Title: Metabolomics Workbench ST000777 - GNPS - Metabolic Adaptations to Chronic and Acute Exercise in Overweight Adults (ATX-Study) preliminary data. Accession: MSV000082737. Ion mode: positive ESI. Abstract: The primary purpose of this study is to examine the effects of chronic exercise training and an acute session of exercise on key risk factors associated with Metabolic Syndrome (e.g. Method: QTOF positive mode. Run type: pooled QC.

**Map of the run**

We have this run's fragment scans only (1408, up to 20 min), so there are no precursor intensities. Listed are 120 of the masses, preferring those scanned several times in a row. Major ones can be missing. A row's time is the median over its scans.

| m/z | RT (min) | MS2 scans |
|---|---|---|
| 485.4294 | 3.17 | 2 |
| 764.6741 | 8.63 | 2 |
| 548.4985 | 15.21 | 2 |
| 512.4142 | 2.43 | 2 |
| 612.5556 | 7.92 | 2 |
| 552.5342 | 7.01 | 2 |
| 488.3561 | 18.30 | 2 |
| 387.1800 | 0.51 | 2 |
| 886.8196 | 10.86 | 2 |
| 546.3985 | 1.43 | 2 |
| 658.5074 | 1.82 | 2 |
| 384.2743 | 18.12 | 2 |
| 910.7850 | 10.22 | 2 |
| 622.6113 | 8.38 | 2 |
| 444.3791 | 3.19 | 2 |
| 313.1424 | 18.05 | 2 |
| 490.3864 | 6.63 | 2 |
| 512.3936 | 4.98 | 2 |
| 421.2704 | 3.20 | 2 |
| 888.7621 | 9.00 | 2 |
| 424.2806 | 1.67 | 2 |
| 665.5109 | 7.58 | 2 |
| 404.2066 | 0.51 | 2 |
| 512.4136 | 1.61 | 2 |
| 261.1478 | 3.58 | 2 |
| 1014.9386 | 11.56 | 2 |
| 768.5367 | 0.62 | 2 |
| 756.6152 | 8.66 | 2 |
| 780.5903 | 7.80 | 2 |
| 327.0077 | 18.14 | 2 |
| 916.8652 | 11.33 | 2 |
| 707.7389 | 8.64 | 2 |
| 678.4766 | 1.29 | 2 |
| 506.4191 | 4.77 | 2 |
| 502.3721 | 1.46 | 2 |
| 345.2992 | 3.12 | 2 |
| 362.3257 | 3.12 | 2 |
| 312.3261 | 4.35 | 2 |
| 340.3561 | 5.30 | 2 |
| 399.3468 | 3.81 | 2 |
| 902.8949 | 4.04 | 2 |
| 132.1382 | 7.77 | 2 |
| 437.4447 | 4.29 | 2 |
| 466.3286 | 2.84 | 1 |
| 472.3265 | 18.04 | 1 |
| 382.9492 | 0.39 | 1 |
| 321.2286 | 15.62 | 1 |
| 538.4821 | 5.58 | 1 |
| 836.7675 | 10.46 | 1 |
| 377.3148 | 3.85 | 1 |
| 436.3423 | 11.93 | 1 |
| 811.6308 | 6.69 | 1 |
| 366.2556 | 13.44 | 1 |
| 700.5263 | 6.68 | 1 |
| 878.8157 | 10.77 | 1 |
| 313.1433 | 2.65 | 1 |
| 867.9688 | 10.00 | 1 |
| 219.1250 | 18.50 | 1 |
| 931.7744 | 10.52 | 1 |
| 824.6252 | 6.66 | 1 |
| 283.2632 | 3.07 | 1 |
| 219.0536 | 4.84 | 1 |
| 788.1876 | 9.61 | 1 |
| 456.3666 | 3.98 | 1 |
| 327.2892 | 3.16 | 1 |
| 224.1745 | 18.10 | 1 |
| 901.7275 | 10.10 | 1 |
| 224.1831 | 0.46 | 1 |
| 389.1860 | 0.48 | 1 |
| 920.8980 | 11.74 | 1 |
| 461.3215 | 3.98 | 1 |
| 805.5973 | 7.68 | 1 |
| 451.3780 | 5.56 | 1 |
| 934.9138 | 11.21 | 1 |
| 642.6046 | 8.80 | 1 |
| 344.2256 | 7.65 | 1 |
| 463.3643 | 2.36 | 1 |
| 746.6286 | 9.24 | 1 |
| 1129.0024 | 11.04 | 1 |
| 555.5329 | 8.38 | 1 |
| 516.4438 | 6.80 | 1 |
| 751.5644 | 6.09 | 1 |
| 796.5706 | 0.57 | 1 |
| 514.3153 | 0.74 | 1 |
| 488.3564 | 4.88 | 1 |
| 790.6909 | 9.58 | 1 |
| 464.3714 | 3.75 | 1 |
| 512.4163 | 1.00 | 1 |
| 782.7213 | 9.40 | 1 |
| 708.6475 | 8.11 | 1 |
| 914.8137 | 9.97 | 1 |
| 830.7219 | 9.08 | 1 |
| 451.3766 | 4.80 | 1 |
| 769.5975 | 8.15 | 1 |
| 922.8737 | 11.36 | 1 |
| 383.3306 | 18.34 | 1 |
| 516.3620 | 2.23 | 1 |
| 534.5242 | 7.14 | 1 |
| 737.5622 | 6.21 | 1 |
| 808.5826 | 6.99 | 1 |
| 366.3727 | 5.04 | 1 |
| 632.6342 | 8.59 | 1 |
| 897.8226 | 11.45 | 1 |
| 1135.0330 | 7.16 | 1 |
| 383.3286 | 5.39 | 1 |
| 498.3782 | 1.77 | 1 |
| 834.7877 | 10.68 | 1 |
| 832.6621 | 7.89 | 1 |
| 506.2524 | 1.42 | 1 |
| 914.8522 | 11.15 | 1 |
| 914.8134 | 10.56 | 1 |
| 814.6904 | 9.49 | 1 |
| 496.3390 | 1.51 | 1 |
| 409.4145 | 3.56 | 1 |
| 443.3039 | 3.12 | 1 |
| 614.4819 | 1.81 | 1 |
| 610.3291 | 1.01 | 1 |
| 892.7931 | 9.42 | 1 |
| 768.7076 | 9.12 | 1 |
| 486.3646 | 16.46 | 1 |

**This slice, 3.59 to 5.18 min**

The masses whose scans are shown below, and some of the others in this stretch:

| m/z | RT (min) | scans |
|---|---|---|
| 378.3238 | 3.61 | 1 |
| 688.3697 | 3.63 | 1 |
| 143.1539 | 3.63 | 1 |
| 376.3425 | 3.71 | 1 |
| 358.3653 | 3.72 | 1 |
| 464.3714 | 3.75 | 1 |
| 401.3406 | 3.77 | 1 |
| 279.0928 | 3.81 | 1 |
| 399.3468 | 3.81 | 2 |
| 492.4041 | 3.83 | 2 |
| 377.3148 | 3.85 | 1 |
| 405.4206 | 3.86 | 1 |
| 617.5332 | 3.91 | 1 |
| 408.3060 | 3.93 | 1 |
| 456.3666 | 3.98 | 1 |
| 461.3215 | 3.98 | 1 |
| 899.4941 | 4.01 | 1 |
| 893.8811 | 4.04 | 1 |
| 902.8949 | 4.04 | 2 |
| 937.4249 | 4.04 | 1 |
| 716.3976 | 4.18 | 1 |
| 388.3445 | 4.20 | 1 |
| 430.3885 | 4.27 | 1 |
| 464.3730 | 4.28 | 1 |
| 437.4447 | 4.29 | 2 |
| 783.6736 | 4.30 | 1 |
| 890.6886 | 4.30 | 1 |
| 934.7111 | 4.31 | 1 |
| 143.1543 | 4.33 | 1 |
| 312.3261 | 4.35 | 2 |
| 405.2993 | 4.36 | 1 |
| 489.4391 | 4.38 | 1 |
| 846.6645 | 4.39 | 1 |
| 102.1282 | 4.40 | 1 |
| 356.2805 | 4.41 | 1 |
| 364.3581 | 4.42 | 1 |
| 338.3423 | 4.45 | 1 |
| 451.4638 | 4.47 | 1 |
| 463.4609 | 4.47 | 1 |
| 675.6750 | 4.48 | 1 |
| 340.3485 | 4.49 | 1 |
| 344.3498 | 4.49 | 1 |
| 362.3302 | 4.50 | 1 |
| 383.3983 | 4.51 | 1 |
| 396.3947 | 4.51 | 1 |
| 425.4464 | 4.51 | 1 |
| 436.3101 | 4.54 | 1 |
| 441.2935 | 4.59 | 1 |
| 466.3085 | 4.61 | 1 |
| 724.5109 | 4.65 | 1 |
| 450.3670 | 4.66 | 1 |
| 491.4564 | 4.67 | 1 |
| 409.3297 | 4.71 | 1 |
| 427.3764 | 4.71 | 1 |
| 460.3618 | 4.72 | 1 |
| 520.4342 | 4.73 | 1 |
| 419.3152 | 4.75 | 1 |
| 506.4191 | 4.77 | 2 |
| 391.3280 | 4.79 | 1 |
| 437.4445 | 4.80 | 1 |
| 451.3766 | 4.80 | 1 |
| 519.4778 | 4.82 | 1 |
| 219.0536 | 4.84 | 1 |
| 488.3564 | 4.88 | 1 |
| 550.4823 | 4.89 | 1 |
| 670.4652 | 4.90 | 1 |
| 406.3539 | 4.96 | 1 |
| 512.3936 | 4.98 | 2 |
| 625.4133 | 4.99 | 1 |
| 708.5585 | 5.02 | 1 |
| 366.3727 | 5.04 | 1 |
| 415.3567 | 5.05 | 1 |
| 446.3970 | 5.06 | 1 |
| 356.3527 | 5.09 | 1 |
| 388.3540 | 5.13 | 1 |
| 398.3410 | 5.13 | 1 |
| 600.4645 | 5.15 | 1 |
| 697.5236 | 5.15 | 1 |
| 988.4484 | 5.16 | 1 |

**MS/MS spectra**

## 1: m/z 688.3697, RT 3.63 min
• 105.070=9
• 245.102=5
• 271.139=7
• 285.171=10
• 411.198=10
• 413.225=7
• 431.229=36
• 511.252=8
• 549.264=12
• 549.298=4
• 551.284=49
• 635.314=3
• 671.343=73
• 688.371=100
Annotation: Ranked ion formulas (unconfirmed): C41H49F3N3O3+ 0.09. Precursor loses NH3 to 671.343. Small ions: 105.070 C8H9+.

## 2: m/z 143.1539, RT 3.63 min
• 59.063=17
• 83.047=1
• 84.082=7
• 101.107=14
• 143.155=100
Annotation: Ion C8H19N2+, likely [M+H]+ of C8H18N2; structure open.

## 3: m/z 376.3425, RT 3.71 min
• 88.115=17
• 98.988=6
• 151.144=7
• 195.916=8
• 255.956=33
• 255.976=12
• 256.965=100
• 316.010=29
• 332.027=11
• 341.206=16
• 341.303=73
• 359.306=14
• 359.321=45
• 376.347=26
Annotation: Best ion formula, uncertain: C21H46NO4+.

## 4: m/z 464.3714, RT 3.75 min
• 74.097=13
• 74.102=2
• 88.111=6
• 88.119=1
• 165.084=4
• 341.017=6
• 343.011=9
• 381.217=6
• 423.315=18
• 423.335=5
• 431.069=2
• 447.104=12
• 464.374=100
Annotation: Best ion formula, uncertain: C28H50NO4+. A better scan would help confirm this.

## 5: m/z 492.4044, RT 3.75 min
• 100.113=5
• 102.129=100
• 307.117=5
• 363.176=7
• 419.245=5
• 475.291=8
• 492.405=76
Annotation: Ranked ion formulas (unconfirmed): C30H54NO4+ 0.50. Top candidate: [M+H]+ of C30H53NO4. Assuming C30H54NO4+: fragments: 102.129 C6H16N+, 100.113 C6H14N+.

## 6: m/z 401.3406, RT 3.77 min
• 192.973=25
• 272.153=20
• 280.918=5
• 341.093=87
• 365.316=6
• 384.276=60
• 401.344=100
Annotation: Best ion formula, uncertain: C27H45O2+. A better scan would help confirm this.

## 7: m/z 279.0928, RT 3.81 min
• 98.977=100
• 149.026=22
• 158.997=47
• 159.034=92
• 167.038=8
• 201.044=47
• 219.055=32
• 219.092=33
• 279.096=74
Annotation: Reads as metal adduct ion.

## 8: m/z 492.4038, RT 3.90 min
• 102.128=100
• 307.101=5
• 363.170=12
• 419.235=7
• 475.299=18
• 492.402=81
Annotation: Ranked ion formulas (unconfirmed): C30H54NO4+ 0.15. Small ions: 102.128 C6H16N+.

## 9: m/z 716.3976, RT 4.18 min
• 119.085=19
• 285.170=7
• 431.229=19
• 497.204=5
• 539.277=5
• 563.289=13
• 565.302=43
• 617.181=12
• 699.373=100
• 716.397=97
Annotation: Ranked ion formulas (unconfirmed): C39H58NO11+ 0.41; C37H59NNaO11+ 0.26. Precursor loses NH3 to 699.373. Small ions: 119.085 C9H11+.

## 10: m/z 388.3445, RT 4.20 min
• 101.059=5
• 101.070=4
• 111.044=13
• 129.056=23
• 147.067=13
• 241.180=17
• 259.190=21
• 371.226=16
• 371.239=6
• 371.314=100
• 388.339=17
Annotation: Likely Di(2-ethylhexyl) adipate, CCCCC(CC)COC(=O)CCCCC(=O)OCC(CC)CCCC (C22H42O4, [M+NH4]+). Class: Fatty Acyls.
Annotated peaks:
  388.339 C22H46NO4+ (precursor)
  371.314 C22H43O4+ (NH3 lost)
  259.190 C14H27O4+ (piece *OC(=O)CCCCC(=O)OCC(CC)CCCC)
  111.044 C6H7O2+
  101.059 C5H9O2+
Chance of each structure for C22H42O4 [M+NH4]+:
  Di(2-ethylhexyl) adipate, CCCCC(CC)COC(=O)CCCCC(=O)OCC(CC)CCCC, p=84%
  Dioctyl adipate, CCCCCCCCOC(=O)CCCCC(=O)OCCCCCCCC, p=7%
  other, p=9%

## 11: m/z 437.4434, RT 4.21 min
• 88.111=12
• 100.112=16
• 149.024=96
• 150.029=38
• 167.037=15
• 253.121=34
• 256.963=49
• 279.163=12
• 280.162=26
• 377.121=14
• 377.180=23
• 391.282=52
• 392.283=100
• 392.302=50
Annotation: Small ions: 100.112 C6H14N+, 88.111 C5H14N+.

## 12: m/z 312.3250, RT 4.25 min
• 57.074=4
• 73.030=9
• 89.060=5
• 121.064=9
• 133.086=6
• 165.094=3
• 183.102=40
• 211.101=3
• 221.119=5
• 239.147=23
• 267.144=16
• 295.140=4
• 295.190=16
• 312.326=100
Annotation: Best ion formula, uncertain: C20H42NO+. This spectrum alone may not be enough to confirm it.

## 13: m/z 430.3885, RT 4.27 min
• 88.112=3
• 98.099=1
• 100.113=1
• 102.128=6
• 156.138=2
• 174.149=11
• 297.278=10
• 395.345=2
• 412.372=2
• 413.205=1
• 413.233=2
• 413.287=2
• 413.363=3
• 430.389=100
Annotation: Best ion formula, uncertain: C25H52NO4+. A better scan would help confirm this.
Annotated peaks:
  430.389 C25H52NO4+ (precursor)
  413.363 C25H49O4+ (NH3 lost)
  297.278 C19H37O2+ (C6H15NO2 lost)
  174.149 C9H20NO2+
  156.138 C9H18NO+
  102.128 C6H16N+
  100.113 C6H14N+
  88.112 C5H14N+

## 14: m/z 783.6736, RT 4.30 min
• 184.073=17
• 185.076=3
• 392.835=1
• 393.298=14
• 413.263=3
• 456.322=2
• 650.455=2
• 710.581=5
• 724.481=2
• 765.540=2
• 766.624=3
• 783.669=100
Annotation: Best ion formula, uncertain: C46H92N2O5P+.

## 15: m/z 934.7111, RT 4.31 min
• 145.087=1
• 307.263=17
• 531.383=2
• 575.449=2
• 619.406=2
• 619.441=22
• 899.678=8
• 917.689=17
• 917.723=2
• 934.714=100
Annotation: Precursor loses NH3 to 917.689, H2O + NH3 to 899.678.

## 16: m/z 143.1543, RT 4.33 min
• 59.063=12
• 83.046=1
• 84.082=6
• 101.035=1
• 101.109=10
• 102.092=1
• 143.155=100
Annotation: Best ion formula, uncertain: C8H19N2+. This spectrum alone may not be enough to confirm it.

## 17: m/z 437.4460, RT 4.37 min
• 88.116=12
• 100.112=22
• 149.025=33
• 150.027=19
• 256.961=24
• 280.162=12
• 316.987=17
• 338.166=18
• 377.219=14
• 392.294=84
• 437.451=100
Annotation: Best ion formula, uncertain: C28H57N2O+. A better scan would help confirm this.

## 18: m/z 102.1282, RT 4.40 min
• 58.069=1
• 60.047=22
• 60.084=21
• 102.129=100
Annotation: Best ion formula, uncertain: C6H16N+.

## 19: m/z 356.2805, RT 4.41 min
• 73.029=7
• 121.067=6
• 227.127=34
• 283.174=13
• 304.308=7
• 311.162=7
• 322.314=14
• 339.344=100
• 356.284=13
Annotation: Best ion formula, uncertain: C20H38NO4+. A better scan would help confirm this. Some main peaks are unassigned, so the spectrum may be mixed.

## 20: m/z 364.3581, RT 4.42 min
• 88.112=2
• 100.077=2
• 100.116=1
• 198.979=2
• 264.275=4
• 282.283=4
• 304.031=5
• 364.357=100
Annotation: Small ions: 100.077 C5H10NO+, 88.112 C5H14N+.

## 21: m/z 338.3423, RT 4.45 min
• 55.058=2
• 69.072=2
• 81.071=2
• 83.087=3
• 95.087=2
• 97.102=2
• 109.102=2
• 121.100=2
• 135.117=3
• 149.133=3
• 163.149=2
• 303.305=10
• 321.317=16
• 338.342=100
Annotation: Tentatively the lipid FA 22:1 amide (C22H43NO, [M+H]+).
Annotated peaks:
  338.342 C22H44NO+ (precursor)
  321.317 C22H41O+ (NH3 lost)
  303.305 C22H39+ (H2O + NH3 lost)
  163.149 C12H19+
  149.133 C11H17+
  135.117 C10H15+
  109.102 C8H13+
  97.102 C7H13+

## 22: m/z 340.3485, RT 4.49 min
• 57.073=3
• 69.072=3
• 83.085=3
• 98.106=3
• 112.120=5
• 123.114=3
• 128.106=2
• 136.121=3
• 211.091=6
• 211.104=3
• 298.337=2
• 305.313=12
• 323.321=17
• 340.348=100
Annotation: Best ion formula, uncertain: C22H44NO+. The selected precursor is its M+2 isotope peak.

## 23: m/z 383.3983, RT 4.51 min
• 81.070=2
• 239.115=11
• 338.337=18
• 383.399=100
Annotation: Best ion formula, uncertain: C24H51N2O+.

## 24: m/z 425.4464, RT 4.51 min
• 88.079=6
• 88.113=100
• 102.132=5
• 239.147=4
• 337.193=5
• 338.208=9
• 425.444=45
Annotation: Ranked ion formulas (unconfirmed): C27H57N2O+ 0.20. Small ions: 88.113 C5H14N+.

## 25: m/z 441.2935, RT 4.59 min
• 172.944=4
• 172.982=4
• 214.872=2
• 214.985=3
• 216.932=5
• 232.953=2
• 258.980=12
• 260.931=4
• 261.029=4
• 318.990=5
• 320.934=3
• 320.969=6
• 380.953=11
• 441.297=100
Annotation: Best ion formula, uncertain: C26H42NaO4+. This ion alone may not settle the call.

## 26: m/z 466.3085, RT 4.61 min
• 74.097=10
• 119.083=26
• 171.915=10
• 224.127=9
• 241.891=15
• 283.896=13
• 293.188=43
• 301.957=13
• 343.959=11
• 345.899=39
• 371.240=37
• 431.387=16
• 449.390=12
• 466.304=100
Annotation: Small ions: 74.097 C4H12N+.

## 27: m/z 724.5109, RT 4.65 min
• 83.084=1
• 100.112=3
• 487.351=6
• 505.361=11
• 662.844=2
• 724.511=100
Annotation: Ranked ion formulas (unconfirmed): C37H75NO10P+ 0.09. Small ions: 100.112 C6H14N+.

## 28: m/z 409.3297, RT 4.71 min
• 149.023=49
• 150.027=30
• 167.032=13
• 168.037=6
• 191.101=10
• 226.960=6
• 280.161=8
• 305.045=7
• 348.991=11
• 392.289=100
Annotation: Best ion formula, uncertain: C25H45O4+. This ion alone may not settle the call.

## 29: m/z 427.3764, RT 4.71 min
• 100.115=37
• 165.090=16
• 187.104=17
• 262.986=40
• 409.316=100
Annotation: Best ion formula, uncertain: C26H51O4+.

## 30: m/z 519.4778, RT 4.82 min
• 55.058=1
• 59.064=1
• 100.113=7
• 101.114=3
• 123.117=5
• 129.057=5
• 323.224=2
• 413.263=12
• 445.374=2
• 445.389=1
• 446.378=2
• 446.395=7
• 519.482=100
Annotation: Small ions: 123.117 C9H15+, 100.113 C6H14N+.

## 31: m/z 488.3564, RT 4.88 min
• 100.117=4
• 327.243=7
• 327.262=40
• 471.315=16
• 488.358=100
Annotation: Ion formula C26H50NO7+; adduct and structure open. A better scan would help confirm this.

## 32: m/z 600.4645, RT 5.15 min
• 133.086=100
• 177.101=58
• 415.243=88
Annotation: [M+NH4]+ of C30H62O10; a weak lead is Polidocanol, CCCCCCCCCCCCOCCOCCOCCOCCOCCOCCOCCOCCOCCO or something close to it.

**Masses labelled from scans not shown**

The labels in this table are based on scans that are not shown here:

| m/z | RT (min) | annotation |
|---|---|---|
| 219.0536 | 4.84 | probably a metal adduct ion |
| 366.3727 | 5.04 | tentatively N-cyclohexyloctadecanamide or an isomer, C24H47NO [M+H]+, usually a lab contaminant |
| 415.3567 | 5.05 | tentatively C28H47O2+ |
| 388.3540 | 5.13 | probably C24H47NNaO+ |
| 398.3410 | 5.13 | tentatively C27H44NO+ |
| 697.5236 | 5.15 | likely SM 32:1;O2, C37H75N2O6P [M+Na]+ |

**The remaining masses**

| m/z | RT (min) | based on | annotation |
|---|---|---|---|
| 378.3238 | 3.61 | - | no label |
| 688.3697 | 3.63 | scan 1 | no label |
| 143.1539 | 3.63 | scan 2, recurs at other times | probably C8H18N2 [M+H]+ (perhaps background, or a peak's tail) |
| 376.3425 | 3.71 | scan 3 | tentatively C21H46NO4+ |
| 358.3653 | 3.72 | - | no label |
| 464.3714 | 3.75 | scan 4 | tentatively C28H50NO4+ |
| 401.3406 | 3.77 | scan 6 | tentatively C27H45O2+ |
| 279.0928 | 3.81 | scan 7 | probably a metal adduct ion |
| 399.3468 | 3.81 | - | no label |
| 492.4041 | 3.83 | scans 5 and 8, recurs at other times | no label (perhaps background, or a peak's tail) |
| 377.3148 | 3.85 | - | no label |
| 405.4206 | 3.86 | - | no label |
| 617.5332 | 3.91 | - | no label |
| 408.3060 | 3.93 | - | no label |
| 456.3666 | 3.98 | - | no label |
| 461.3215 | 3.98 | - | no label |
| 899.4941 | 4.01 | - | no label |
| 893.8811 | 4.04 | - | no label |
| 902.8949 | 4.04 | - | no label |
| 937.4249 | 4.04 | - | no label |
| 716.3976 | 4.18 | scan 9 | no label |
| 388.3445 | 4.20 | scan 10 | likely Di(2-ethylhexyl) adipate, C22H42O4 [M+NH4]+, usually a lab contaminant |
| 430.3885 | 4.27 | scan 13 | tentatively C25H52NO4+ |
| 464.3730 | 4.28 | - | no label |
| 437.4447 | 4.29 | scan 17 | tentatively C28H57N2O+ |
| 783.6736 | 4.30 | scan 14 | tentatively C46H92N2O5P+ |
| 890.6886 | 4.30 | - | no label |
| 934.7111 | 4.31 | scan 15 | no label |
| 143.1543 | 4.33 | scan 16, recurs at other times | tentatively C8H19N2+ (perhaps background, or a peak's tail) |
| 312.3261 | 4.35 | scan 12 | tentatively C20H42NO+ |
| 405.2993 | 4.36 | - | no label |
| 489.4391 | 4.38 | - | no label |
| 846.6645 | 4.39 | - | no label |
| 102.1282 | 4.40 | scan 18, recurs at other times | tentatively C6H16N+ (perhaps background, or a peak's tail) |
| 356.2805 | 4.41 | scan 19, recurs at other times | tentatively C20H38NO4+ (the spectrum may be mixed) (perhaps background, or a peak's tail) |
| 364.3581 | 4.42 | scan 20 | no label |
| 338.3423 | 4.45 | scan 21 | tentatively FA 22:1 amide, C22H43NO [M+H]+, usually a lab contaminant |
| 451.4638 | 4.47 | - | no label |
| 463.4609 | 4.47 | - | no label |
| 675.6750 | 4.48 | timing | probably [2M+H]+ of the molecule that gives 338.3423 (tentatively FA 22:1 amide), usually a lab contaminant |
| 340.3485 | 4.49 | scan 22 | perhaps an isotope peak of C22H44NO+ |
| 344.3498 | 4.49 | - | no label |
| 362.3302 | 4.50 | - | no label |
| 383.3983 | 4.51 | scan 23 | tentatively C24H51N2O+ |
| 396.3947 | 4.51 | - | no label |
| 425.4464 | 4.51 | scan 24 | no label |
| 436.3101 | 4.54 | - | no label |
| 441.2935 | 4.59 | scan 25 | tentatively C26H42NaO4+ |
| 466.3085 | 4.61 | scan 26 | no label |
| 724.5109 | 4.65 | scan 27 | no label |
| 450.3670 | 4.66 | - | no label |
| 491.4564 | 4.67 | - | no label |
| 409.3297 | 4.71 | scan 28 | tentatively C25H45O4+ |
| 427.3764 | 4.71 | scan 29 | tentatively C26H51O4+ |
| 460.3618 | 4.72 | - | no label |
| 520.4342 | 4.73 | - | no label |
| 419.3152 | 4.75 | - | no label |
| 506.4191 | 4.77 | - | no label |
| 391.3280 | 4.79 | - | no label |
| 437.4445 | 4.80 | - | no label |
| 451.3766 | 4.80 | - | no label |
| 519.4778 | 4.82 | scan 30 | no label |
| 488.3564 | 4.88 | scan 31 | probably C26H50NO7+ |
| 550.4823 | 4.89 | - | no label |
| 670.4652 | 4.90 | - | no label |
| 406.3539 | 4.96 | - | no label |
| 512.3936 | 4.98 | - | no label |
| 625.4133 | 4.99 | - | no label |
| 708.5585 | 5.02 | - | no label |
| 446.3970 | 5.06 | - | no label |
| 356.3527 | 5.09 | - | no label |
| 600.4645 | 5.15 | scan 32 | tentatively Polidocanol or an isomer, C30H62O10 [M+NH4]+, usually a lab contaminant |
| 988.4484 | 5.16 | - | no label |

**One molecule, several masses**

- At 4.45 min, 2 masses probably come from one molecule, tentatively FA 22:1 amide (C22H43NO), usually a lab contaminant: 338.3423 [M+H]+ and 675.6750 [2M+H]+.